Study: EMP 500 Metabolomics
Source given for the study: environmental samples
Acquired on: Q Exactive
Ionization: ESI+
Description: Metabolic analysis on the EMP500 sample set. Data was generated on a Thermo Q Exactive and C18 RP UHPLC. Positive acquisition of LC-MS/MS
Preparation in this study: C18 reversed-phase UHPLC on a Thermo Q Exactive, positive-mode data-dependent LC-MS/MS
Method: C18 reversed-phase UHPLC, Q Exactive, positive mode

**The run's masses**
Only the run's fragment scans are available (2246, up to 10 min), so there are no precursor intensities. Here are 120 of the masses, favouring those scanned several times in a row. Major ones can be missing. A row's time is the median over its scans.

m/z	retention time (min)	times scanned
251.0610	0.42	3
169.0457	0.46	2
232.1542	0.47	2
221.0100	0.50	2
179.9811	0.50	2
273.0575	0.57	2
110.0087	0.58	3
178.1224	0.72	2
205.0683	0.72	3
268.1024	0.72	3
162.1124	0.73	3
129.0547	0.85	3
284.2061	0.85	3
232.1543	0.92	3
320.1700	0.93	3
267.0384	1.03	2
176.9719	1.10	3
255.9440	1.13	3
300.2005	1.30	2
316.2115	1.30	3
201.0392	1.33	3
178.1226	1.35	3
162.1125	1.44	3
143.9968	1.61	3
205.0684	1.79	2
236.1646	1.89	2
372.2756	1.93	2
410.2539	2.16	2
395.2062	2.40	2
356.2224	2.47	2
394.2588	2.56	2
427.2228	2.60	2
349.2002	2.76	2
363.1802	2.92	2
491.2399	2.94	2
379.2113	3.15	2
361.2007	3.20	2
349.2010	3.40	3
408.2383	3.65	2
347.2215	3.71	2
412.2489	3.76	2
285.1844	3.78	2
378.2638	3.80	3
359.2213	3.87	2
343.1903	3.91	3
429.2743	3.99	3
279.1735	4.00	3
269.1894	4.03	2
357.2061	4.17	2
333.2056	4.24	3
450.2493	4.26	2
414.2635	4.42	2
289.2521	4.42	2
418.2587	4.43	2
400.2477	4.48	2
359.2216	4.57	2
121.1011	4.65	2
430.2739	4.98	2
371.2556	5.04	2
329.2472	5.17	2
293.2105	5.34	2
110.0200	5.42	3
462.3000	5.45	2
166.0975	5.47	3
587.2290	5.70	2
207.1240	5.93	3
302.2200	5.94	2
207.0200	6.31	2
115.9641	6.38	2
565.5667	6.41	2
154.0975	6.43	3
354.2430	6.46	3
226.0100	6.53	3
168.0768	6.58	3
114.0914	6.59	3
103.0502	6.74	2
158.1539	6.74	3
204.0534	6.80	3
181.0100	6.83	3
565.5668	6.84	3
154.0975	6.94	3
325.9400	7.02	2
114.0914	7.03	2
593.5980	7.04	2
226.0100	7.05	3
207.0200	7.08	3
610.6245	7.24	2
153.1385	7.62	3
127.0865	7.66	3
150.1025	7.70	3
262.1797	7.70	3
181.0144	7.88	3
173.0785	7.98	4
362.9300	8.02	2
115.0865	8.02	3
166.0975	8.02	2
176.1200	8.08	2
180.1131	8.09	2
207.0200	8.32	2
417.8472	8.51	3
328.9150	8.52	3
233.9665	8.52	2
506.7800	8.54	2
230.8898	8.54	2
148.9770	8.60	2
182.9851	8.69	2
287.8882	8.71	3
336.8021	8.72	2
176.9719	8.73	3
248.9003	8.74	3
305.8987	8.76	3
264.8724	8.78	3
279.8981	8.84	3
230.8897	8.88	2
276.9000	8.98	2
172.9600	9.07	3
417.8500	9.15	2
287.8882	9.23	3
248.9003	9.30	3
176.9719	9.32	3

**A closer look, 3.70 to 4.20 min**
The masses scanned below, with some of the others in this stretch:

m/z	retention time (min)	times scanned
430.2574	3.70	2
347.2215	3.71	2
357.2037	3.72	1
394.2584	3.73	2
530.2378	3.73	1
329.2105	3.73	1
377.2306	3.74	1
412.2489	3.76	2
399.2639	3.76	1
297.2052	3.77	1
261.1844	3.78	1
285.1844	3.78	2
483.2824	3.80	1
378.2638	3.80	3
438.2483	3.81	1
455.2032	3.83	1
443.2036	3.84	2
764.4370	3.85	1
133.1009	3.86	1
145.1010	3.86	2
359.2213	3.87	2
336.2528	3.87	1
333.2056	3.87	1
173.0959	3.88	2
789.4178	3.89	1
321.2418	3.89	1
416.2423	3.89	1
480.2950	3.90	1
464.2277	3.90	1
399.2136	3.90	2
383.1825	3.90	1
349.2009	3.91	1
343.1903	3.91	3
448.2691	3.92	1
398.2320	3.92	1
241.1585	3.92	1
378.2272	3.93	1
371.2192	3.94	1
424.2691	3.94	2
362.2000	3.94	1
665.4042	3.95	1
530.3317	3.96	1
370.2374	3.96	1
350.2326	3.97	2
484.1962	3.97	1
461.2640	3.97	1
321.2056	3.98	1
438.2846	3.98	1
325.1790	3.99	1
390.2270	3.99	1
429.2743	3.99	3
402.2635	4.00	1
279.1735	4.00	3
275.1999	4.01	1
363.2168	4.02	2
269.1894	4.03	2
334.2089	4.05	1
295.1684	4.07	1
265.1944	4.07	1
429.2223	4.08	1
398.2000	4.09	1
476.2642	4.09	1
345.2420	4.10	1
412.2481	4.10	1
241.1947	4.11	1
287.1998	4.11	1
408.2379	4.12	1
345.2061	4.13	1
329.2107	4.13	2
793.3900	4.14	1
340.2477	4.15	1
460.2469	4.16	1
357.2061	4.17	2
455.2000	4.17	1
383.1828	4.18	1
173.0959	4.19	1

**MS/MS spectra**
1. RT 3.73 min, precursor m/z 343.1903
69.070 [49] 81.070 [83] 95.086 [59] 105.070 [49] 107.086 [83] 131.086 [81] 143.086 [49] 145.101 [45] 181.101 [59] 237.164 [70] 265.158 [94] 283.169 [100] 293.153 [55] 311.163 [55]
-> Ion formula C21H27O4+; adduct and structure open. Confidence 1.00.
Peak assignments:
  m/z 311.163 C20H23O3+ loss of CH4O
  m/z 293.153 C20H21O2+
  m/z 283.169 C19H23O2+ loss of C2H4O2
  m/z 265.158 C19H21O+ loss of C2H6O3
  m/z 237.164 C18H21+
  m/z 181.101 C14H13+
  m/z 143.086 C11H11+
  m/z 107.086 C8H11+
  m/z 105.070 C8H9+
  m/z 95.086 C7H11+
  m/z 81.070 C6H9+
  m/z 69.070 C5H9+

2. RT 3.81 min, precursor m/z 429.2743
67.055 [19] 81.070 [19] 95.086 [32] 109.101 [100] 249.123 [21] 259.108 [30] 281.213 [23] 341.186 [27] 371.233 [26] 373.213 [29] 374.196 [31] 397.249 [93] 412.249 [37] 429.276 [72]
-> C25H37N2O4+; most likely C25H36N2O4 as [M+H]+. No structure assigned. Confidence 0.74.
Peak assignments:
  m/z 429.276 C25H37N2O4+ precursor
  m/z 412.249 C25H34NO4+ loss of NH3
  m/z 397.249 C24H33N2O3+ loss of CH4O
  m/z 373.213 C21H29N2O4+ loss of C4H8
  m/z 371.233 C22H31N2O3+ loss of C3H6O
  m/z 341.186 C20H25N2O3+ loss of C5H12O
  m/z 281.213 C20H27N+•
  m/z 259.108 C14H15N2O3+
  m/z 249.123 C13H17N2O3+
  m/z 109.101 C8H13+
  m/z 95.086 C7H11+
  m/z 81.070 C6H9+
  m/z 67.055 C5H7+

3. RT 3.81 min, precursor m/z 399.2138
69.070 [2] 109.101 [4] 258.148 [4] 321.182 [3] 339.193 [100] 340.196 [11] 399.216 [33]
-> C22H32NaO5+; most likely C22H32O5 as [M+Na]+. No structure assigned. Confidence 0.97.
Peak assignments:
  m/z 399.216 C22H32NaO5+ precursor
  m/z 339.193 C20H28NaO3+ loss of C2H4O2

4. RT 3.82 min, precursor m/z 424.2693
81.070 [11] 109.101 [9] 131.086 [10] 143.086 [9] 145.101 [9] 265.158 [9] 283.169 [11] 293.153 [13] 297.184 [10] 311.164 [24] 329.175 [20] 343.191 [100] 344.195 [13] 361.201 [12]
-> C23H38NO6+; most likely C23H34O6 as [M+NH4]+. No structure assigned. Confidence 0.81.
Peak assignments:
  m/z 361.201 C21H29O5+
  m/z 343.191 C21H27O4+
  m/z 329.175 C20H25O4+
  m/z 311.164 C20H23O3+
  m/z 297.184 C20H25O2+
  m/z 293.153 C20H21O2+
  m/z 143.086 C11H11+
  m/z 109.101 C8H13+
  m/z 81.070 C6H9+

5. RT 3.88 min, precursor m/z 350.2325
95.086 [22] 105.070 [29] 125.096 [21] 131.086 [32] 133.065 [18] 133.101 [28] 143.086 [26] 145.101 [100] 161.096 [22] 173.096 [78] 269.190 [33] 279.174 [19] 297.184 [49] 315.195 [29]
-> C20H32NO4+; most likely C20H28O4 as [M+NH4]+. No structure assigned. Confidence 1.00.
Peak assignments:
  m/z 315.195 C20H27O3+ loss of H2O + NH3
  m/z 297.184 C20H25O2+ loss of 2 H2O + NH3
  m/z 279.174 C20H23O+
  m/z 269.190 C19H25O+
  m/z 173.096 C12H13O+
  m/z 161.096 C11H13O+
  m/z 143.086 C11H11+
  m/z 133.101 C10H13+
  m/z 133.065 C9H9O+
  m/z 125.096 C8H13O+
  m/z 105.070 C8H9+
  m/z 95.086 C7H11+

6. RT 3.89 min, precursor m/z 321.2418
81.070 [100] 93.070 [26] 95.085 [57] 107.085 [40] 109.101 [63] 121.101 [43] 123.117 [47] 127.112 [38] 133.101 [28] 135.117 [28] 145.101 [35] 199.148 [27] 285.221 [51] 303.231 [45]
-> Ion formula C20H33O3+; adduct and structure open. Confidence 1.00.
Peak assignments:
  m/z 303.231 C20H31O2+ loss of H2O
  m/z 285.221 C20H29O+ loss of 2 H2O
  m/z 135.117 C10H15+
  m/z 133.101 C10H13+
  m/z 127.112 C8H15O+
  m/z 123.117 C9H15+
  m/z 121.101 C9H13+
  m/z 109.101 C8H13+
  m/z 107.085 C8H11+
  m/z 95.085 C7H11+
  m/z 93.070 C7H9+
  m/z 81.070 C6H9+

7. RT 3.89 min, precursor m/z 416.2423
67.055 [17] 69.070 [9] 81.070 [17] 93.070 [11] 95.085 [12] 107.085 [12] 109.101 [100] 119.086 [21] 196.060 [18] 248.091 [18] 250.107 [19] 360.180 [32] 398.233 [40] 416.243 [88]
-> Tentative composition C24H34NO5+. A better scan would help confirm this. Confidence 0.71.
Peak assignments:
  m/z 416.243 C24H34NO5+ precursor
  m/z 398.233 C24H32NO4+ loss of H2O
  m/z 360.180 C20H26NO5+ loss of C4H8
  m/z 250.107 C13H16NO4+
  m/z 248.091 C13H14NO4+
  m/z 196.060 C9H10NO4+
  m/z 119.086 C9H11+
  m/z 109.101 C8H13+
  m/z 107.085 C8H11+
  m/z 95.085 C7H11+
  m/z 93.070 C7H9+
  m/z 81.070 C6H9+
  m/z 69.070 C5H9+
  m/z 67.055 C5H7+

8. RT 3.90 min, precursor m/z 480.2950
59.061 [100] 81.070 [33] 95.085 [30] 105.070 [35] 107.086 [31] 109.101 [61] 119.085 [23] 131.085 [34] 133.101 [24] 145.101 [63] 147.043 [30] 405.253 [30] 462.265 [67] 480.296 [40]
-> Ion formula C26H42NO7+; adduct and structure open. Confidence 1.00.
Peak assignments:
  m/z 480.296 C26H42NO7+ precursor
  m/z 405.253 C23H35NO5+•
  m/z 147.043 C9H7O2+
  m/z 133.101 C10H13+
  m/z 119.085 C9H11+
  m/z 109.101 C8H13+
  m/z 107.086 C8H11+
  m/z 105.070 C8H9+
  m/z 95.085 C7H11+
  m/z 81.070 C6H9+

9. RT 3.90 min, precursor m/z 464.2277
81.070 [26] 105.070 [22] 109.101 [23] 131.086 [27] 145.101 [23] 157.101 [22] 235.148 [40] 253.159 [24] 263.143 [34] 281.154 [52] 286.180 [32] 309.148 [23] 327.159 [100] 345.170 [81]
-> Ion formula C24H34NO8+; adduct and structure open. Confidence 1.00.
Peak assignments:
  m/z 345.170 C20H25O5+
  m/z 327.159 C20H23O4+
  m/z 286.180 C18H24NO2+
  m/z 281.154 C19H21O2+
  m/z 253.159 C18H21O+
  m/z 235.148 C18H19+
  m/z 157.101 C12H13+
  m/z 109.101 C8H13+
  m/z 105.070 C8H9+
  m/z 81.070 C6H9+

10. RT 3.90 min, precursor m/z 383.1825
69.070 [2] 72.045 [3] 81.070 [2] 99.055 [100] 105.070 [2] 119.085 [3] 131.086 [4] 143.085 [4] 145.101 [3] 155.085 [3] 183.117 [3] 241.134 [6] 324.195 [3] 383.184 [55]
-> Ion formula C21H28NaO5+; adduct and structure open. This ion alone may not settle the call. Much of the strong signal is not assigned to this ion.

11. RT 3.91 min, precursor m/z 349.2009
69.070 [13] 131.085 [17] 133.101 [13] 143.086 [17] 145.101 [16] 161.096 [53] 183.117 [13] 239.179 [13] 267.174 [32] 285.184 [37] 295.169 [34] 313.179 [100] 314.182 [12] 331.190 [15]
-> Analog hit: Dehydrocholic acid | CC(CCC(=O)O)C1CCC2C3C(=O)CC4CC(=O)CCC4(C)C3CC(=O)C12C | [M+H]+ | delta -54.0470 | -C4H6. Formula C20H28O5, [M+H]+. The formula is firmer than the structure.
Peak assignments:
  m/z 331.190 C20H27O4+ loss of H2O
  m/z 313.179 C20H25O3+ loss of 2 H2O
  m/z 295.169 C20H23O2+ loss of 3 H2O
  m/z 285.184 C19H25O2+ loss of CH2O2 + H2O
  m/z 267.174 C19H23O+
  m/z 183.117 C14H15+
  m/z 161.096 C11H13O+
  m/z 143.086 C11H11+
  m/z 133.101 C10H13+

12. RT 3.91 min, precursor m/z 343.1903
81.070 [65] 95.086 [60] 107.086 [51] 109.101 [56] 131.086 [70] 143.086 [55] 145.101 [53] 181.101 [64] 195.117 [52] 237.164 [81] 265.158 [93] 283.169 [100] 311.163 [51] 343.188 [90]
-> Ion formula C21H27O4+; adduct and structure open. Confidence 1.00.
Peak assignments:
  m/z 343.188 C21H27O4+ precursor
  m/z 311.163 C20H23O3+ loss of CH4O
  m/z 283.169 C19H23O2+ loss of C2H4O2
  m/z 265.158 C19H21O+ loss of C2H6O3
  m/z 237.164 C18H21+
  m/z 195.117 C15H15+
  m/z 181.101 C14H13+
  m/z 143.086 C11H11+
  m/z 109.101 C8H13+
  m/z 107.086 C8H11+
  m/z 95.086 C7H11+
  m/z 81.070 C6H9+

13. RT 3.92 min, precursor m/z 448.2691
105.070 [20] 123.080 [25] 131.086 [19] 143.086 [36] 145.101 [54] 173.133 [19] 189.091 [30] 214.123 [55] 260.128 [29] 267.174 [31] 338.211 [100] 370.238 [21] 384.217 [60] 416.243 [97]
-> C25H38NO6+; most likely C25H37NO6 as [M+H]+. No structure assigned. Confidence 0.83.
Peak assignments:
  m/z 416.243 C24H34NO5+ loss of CH4O
  m/z 384.217 C23H30NO4+
  m/z 370.238 C23H32NO3+ loss of C2H6O3
  m/z 338.211 C22H28NO2+
  m/z 267.174 C19H23O+
  m/z 260.128 C15H18NO3+
  m/z 214.123 C14H16NO+
  m/z 189.091 C12H13O2+
  m/z 173.133 C13H17+
  m/z 143.086 C11H11+
  m/z 123.080 C8H11O+
  m/z 105.070 C8H9+

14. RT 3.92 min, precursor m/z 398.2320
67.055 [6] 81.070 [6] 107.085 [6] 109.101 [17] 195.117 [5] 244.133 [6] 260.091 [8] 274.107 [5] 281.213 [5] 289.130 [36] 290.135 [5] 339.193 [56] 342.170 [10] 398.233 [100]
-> Tentative composition C24H32NO4+. This ion alone may not settle the call. Confidence 0.77.
Peak assignments:
  m/z 398.233 C24H32NO4+ precursor
  m/z 342.170 C20H24NO4+ loss of C4H8
  m/z 289.130 C16H19NO4+•
  m/z 274.107 C15H16NO4+
  m/z 260.091 C14H14NO4+
  m/z 244.133 C15H18NO2+
  m/z 195.117 C15H15+
  m/z 109.101 C8H13+
  m/z 107.085 C8H11+
  m/z 81.070 C6H9+
  m/z 67.055 C5H7+

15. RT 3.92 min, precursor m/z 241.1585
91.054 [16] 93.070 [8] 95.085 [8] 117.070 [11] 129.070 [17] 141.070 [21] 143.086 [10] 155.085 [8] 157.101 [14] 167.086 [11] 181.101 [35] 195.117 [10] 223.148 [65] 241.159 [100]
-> Ion formula C17H21O+; adduct and structure open. Confidence 0.99.
Peak assignments:
  m/z 241.159 C17H21O+ precursor
  m/z 223.148 C17H19+ loss of H2O
  m/z 195.117 C15H15+ loss of C2H6O
  m/z 181.101 C14H13+ loss of C3H8O
  m/z 167.086 C13H11+ loss of C4H10O
  m/z 157.101 C12H13+ loss of C5H8O
  m/z 155.085 C12H11+ loss of C5H10O
  m/z 143.086 C11H11+ loss of C6H10O
  m/z 141.070 C11H9+
  m/z 129.070 C10H9+
  m/z 117.070 C9H9+
  m/z 95.085 C7H11+
  m/z 93.070 C7H9+
  m/z 91.054 C7H7+

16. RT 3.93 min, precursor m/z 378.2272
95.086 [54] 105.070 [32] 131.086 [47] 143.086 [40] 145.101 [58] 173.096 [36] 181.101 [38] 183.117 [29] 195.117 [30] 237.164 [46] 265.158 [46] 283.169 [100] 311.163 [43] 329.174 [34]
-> C21H32NO5+; most likely C21H28O5 as [M+NH4]+. No structure assigned. Confidence 0.98.
Peak assignments:
  m/z 329.174 C20H25O4+
  m/z 311.163 C20H23O3+
  m/z 283.169 C19H23O2+
  m/z 265.158 C19H21O+
  m/z 237.164 C18H21+
  m/z 195.117 C15H15+
  m/z 183.117 C14H15+
  m/z 181.101 C14H13+
  m/z 173.096 C12H13O+
  m/z 143.086 C11H11+
  m/z 105.070 C8H9+
  m/z 95.086 C7H11+

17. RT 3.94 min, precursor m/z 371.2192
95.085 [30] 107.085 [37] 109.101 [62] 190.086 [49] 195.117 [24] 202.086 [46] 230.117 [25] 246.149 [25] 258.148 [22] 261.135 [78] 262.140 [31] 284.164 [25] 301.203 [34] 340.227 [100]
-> Ion formula C21H32NaO4+; adduct and structure open. This ion alone may not settle the call.

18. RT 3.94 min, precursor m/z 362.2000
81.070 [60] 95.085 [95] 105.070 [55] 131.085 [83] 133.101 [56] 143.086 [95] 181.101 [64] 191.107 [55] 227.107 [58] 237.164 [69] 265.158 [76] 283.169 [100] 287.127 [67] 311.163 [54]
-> Small ions: 143.086 C11H11+, 133.101 C10H13+, 105.070 C8H9+, 95.085 C7H11+, 81.070 C6H9+. No confident formula. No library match.

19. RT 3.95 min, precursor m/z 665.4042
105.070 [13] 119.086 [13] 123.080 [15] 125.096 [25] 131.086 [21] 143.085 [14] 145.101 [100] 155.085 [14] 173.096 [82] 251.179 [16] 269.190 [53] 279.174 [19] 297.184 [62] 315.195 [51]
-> Elutes with scan 5, and the two masses fit one molecule, C20H28O4, as [M+NH4]+ there and [2M+H]+ here. Going by this scan only: Formula candidates: C40H57O8+, score 0.73. The first would be C40H56O8 as [M+H]+. Assuming C40H57O8+: fragment formulas: 315.195 C20H27O3+, 297.184 C20H25O2+, 279.174 C20H23O+, 269.190 C19H25O+, 251.179 C19H23+, 173.096 C12H13O+, 155.085 C12H11+, 143.085 C11H11+, 125.096 C8H13O+, 123.080 C8H11O+, 119.086 C9H11+, 105.070 C8H9+. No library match.

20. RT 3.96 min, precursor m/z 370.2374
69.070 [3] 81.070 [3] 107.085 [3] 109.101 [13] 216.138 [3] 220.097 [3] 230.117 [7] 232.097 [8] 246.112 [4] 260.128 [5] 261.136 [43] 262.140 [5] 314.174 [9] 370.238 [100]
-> Tentative composition C23H32NO3+. Confidence 0.80.
Peak assignments:
  m/z 370.238 C23H32NO3+ precursor
  m/z 314.174 C19H24NO3+ loss of C4H8
  m/z 261.136 C15H19NO3+•
  m/z 260.128 C15H18NO3+
  m/z 246.112 C14H16NO3+
  m/z 232.097 C13H14NO3+
  m/z 230.117 C14H16NO2+
  m/z 220.097 C12H14NO3+
  m/z 216.138 C14H18NO+
  m/z 109.101 C8H13+
  m/z 107.085 C8H11+
  m/z 81.070 C6H9+
  m/z 69.070 C5H9+

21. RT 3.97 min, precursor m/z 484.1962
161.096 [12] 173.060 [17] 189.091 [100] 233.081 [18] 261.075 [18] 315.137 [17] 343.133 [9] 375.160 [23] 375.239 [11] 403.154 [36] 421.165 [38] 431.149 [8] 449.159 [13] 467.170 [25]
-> C26H30NO8+; most likely C26H26O8 as [M+NH4]+. No structure assigned. Confidence 0.99.
Peak assignments:
  m/z 467.170 C26H27O8+ loss of NH3
  m/z 449.159 C26H25O7+ loss of H2O + NH3
  m/z 431.149 C26H23O6+ loss of 2 H2O + NH3
  m/z 421.165 C25H25O6+ loss of CH5NO2
  m/z 403.154 C25H23O5+
  m/z 375.160 C24H23O4+
  m/z 343.133 C23H19O3+
  m/z 315.137 C22H19O2+
  m/z 261.075 C14H13O5+
  m/z 233.081 C13H13O4+
  m/z 189.091 C12H13O2+
  m/z 173.060 C11H9O2+
  m/z 161.096 C11H13O+

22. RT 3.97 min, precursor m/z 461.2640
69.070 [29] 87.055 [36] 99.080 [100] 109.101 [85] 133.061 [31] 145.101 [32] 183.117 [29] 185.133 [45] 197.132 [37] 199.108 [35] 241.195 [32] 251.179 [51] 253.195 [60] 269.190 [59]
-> Tentative composition C25H37N2O6+. Confidence 0.53.
Peak assignments:
  m/z 269.190 C19H25O+
  m/z 253.195 C19H25+
  m/z 251.179 C19H23+
  m/z 241.195 C18H25+
  m/z 199.108 C9H15N2O3+
  m/z 197.132 C15H17+
  m/z 185.133 C14H17+
  m/z 183.117 C14H15+
  m/z 133.061 C4H9N2O3+
  m/z 109.101 C8H13+
  m/z 99.080 C6H11O+
  m/z 87.055 C3H7N2O+
  m/z 69.070 C5H9+

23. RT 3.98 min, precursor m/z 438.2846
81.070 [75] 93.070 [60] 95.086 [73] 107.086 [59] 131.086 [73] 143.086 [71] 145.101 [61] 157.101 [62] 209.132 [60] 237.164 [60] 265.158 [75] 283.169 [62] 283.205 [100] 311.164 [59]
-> C24H40NO6+; most likely C24H36O6 as [M+NH4]+. No structure assigned. Confidence 0.97.
Peak assignments:
  m/z 237.164 C18H21+
  m/z 209.132 C16H17+
  m/z 157.101 C12H13+
  m/z 143.086 C11H11+
  m/z 107.086 C8H11+
  m/z 95.086 C7H11+
  m/z 93.070 C7H9+
  m/z 81.070 C6H9+

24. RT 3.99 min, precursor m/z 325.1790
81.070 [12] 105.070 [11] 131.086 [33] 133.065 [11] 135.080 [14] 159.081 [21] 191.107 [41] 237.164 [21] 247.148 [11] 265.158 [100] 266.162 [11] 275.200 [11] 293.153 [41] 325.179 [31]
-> Comes out with scan 16, and the two masses fit one molecule, C21H28O5, as [M+NH4]+ there and [M+H-2H2O]+ here. So this ion is probably C21H25O3+.
Peak assignments:
  m/z 325.179 C21H25O3+ precursor
  m/z 293.153 C20H21O2+ loss of CH4O
  m/z 265.158 C19H21O+ loss of C2H4O2
  m/z 247.148 C19H19+ loss of C2H6O3
  m/z 237.164 C18H21+ loss of C3H4O3
  m/z 191.107 C12H15O2+
  m/z 159.081 C11H11O+
  m/z 135.080 C9H11O+
  m/z 133.065 C9H9O+
  m/z 105.070 C8H9+
  m/z 81.070 C6H9+

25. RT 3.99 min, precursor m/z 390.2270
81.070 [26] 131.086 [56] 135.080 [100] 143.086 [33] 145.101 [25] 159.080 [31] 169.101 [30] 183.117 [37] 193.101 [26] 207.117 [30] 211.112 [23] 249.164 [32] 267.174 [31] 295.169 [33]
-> C22H32NO5+; most likely C22H28O5 as [M+NH4]+. No structure assigned. Confidence 0.95.
Peak assignments:
  m/z 295.169 C20H23O2+
  m/z 267.174 C19H23O+
  m/z 249.164 C19H21+
  m/z 211.112 C15H15O+
  m/z 207.117 C16H15+
  m/z 193.101 C15H13+
  m/z 183.117 C14H15+
  m/z 169.101 C13H13+
  m/z 159.080 C11H11O+
  m/z 143.086 C11H11+
  m/z 135.080 C9H11O+
  m/z 81.070 C6H9+

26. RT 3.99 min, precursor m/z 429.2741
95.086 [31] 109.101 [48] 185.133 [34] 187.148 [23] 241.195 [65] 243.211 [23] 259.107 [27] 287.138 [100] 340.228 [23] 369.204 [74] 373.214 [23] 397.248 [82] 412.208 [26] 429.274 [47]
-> Tentative composition C25H37N2O4+. Confidence 0.56.
Peak assignments:
  m/z 429.274 C25H37N2O4+ precursor
  m/z 397.248 C24H33N2O3+ loss of CH4O
  m/z 373.214 C21H29N2O4+ loss of C4H8
  m/z 340.228 C22H30NO2+ loss of C3H7NO2
  m/z 287.138 C16H19N2O3+
  m/z 259.107 C14H15N2O3+
  m/z 243.211 C18H27+
  m/z 241.195 C18H25+
  m/z 187.148 C14H19+
  m/z 185.133 C14H17+
  m/z 109.101 C8H13+
  m/z 95.086 C7H11+

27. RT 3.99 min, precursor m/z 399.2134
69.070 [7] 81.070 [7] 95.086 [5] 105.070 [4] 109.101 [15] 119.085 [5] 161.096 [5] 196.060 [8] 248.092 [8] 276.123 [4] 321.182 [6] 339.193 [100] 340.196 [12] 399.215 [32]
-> C22H32NaO5+; most likely C22H32O5 as [M+Na]+. No structure assigned. Confidence 0.94.
Peak assignments:
  m/z 399.215 C22H32NaO5+ precursor
  m/z 339.193 C20H28NaO3+ loss of C2H4O2
  m/z 321.182 C20H26NaO2+ loss of C2H6O3
  m/z 161.096 C11H13O+
  m/z 119.085 C9H11+
  m/z 109.101 C8H13+
  m/z 105.070 C8H9+
  m/z 95.086 C7H11+
  m/z 81.070 C6H9+
  m/z 69.070 C5H9+

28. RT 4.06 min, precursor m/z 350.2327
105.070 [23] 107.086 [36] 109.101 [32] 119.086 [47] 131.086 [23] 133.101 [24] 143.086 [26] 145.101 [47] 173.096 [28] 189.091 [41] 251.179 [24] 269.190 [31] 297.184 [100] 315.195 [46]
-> C20H32NO4+; most likely C20H28O4 as [M+NH4]+. No structure assigned. Confidence 0.99.
Peak assignments:
  m/z 315.195 C20H27O3+ loss of H2O + NH3
  m/z 297.184 C20H25O2+ loss of 2 H2O + NH3
  m/z 269.190 C19H25O+
  m/z 251.179 C19H23+
  m/z 189.091 C12H13O2+
  m/z 173.096 C12H13O+
  m/z 143.086 C11H11+
  m/z 133.101 C10H13+
  m/z 119.086 C9H11+
  m/z 109.101 C8H13+
  m/z 107.086 C8H11+
  m/z 105.070 C8H9+

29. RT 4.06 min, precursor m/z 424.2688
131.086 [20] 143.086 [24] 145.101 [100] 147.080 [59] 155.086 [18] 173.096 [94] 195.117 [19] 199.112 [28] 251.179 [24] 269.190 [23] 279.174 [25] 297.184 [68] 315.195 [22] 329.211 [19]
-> C23H38NO6+; most likely C23H34O6 as [M+NH4]+. No structure assigned. Confidence 0.99.
Peak assignments:
  m/z 329.211 C21H29O3+
  m/z 315.195 C20H27O3+
  m/z 297.184 C20H25O2+
  m/z 279.174 C20H23O+
  m/z 199.112 C14H15O+
  m/z 195.117 C15H15+
  m/z 173.096 C12H13O+
  m/z 155.086 C12H11+
  m/z 147.080 C10H11O+
  m/z 143.086 C11H11+

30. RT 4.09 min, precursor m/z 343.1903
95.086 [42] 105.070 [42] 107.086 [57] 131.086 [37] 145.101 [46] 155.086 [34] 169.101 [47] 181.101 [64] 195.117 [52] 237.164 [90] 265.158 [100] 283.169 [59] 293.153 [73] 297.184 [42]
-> Ion formula C21H27O4+; adduct and structure open. Confidence 1.00.
Peak assignments:
  m/z 297.184 C20H25O2+ loss of CH2O2
  m/z 293.153 C20H21O2+
  m/z 283.169 C19H23O2+ loss of C2H4O2
  m/z 265.158 C19H21O+ loss of C2H6O3
  m/z 237.164 C18H21+
  m/z 195.117 C15H15+
  m/z 181.101 C14H13+
  m/z 169.101 C13H13+
  m/z 155.086 C12H11+
  m/z 107.086 C8H11+
  m/z 105.070 C8H9+
  m/z 95.086 C7H11+

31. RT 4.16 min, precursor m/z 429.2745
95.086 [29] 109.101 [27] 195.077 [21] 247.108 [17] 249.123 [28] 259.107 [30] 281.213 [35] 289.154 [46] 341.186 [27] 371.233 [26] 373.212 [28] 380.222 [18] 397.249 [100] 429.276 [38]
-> C25H37N2O4+; most likely C25H36N2O4 as [M+H]+. No structure assigned. Confidence 0.77.
Peak assignments:
  m/z 429.276 C25H37N2O4+ precursor
  m/z 397.249 C24H33N2O3+ loss of CH4O
  m/z 380.222 C24H30NO3+
  m/z 373.212 C21H29N2O4+ loss of C4H8
  m/z 371.233 C22H31N2O3+ loss of C3H6O
  m/z 341.186 C20H25N2O3+ loss of C5H12O
  m/z 289.154 C16H21N2O3+
  m/z 281.213 C20H27N+•
  m/z 259.107 C14H15N2O3+
  m/z 249.123 C13H17N2O3+
  m/z 247.108 C13H15N2O3+
  m/z 195.077 C9H11N2O3+
  m/z 109.101 C8H13+
  m/z 95.086 C7H11+

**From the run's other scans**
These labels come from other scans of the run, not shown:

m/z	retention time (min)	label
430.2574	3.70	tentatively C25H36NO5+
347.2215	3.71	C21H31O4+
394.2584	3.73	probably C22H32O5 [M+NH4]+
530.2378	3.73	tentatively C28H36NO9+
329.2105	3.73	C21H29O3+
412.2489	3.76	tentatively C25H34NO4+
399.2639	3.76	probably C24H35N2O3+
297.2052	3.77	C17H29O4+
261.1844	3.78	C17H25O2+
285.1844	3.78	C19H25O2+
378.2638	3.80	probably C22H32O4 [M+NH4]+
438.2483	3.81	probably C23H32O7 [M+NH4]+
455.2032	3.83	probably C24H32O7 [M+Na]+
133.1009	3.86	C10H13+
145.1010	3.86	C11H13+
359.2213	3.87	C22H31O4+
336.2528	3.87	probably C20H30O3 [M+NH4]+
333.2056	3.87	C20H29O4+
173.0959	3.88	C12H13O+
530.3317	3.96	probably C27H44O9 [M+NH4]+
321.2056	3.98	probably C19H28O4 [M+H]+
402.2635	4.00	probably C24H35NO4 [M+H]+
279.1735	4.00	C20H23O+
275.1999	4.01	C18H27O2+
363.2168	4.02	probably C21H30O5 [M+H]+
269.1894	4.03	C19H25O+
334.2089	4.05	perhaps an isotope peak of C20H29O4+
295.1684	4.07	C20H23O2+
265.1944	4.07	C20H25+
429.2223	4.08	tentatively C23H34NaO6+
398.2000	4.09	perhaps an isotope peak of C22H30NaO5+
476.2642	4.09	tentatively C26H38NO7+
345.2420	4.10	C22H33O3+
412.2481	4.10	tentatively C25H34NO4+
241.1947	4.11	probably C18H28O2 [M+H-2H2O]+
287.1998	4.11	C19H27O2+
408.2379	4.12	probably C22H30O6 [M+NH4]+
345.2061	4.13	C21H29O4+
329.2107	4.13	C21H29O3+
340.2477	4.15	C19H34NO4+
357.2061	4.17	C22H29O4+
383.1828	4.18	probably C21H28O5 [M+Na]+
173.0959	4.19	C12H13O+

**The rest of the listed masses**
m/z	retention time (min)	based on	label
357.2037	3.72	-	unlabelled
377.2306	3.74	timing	probably [M+H]+ of the molecule that gives 394.2584 (C22H32O5)
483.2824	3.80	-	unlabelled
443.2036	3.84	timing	probably [M+Na]+ of the molecule that gives 438.2483 (C23H32O7)
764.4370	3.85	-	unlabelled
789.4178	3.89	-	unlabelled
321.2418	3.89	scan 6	C20H33O3+
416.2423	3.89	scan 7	tentatively C24H34NO5+
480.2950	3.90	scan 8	C26H42NO7+
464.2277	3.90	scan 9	C24H34NO8+
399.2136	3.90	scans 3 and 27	probably C22H32O5 [M+Na]+
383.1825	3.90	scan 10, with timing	probably [M+Na]+ of the molecule that gives 378.2272 (C21H28O5)
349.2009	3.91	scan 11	probably C20H28O5 [M+H]+
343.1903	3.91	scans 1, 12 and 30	C21H27O4+
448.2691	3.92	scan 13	probably C25H37NO6 [M+H]+
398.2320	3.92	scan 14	tentatively C24H32NO4+
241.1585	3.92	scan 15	C17H21O+
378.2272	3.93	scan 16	probably C21H28O5 [M+NH4]+
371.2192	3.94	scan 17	probably C21H32NaO4+
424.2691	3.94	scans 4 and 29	probably C23H34O6 [M+NH4]+
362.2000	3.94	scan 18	unlabelled
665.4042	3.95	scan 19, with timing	probably [2M+H]+ of the molecule that gives 350.2326 (C20H28O4)
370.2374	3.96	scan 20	tentatively C23H32NO3+
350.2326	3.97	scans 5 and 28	probably C20H28O4 [M+NH4]+
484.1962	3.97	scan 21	probably C26H26O8 [M+NH4]+
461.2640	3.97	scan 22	tentatively C25H37N2O6+
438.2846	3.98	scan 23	probably C24H36O6 [M+NH4]+
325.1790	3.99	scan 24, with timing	probably [M+H-2H2O]+ of the molecule that gives 378.2272 (C21H28O5)
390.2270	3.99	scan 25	probably C22H28O5 [M+NH4]+
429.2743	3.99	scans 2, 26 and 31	probably C25H36N2O4 [M+H]+
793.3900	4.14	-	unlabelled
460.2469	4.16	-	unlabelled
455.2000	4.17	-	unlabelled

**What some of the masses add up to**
- At 3.73 min, 2 masses probably come from one molecule, C22H32O5: 394.2584 [M+NH4]+ and 377.2306 [M+H]+.
- At 3.81 min, 2 masses probably come from one molecule, C23H32O7: 438.2483 [M+NH4]+ and 443.2036 [M+Na]+.
- At 3.93 min, 3 masses probably come from one molecule, C21H28O5: 378.2272 [M+NH4]+, 383.1825 [M+Na]+ and 325.1790 [M+H-2H2O]+.
- At 3.97 min, 2 masses probably come from one molecule, C20H28O4: 350.2326 [M+NH4]+ and 665.4042 [2M+H]+.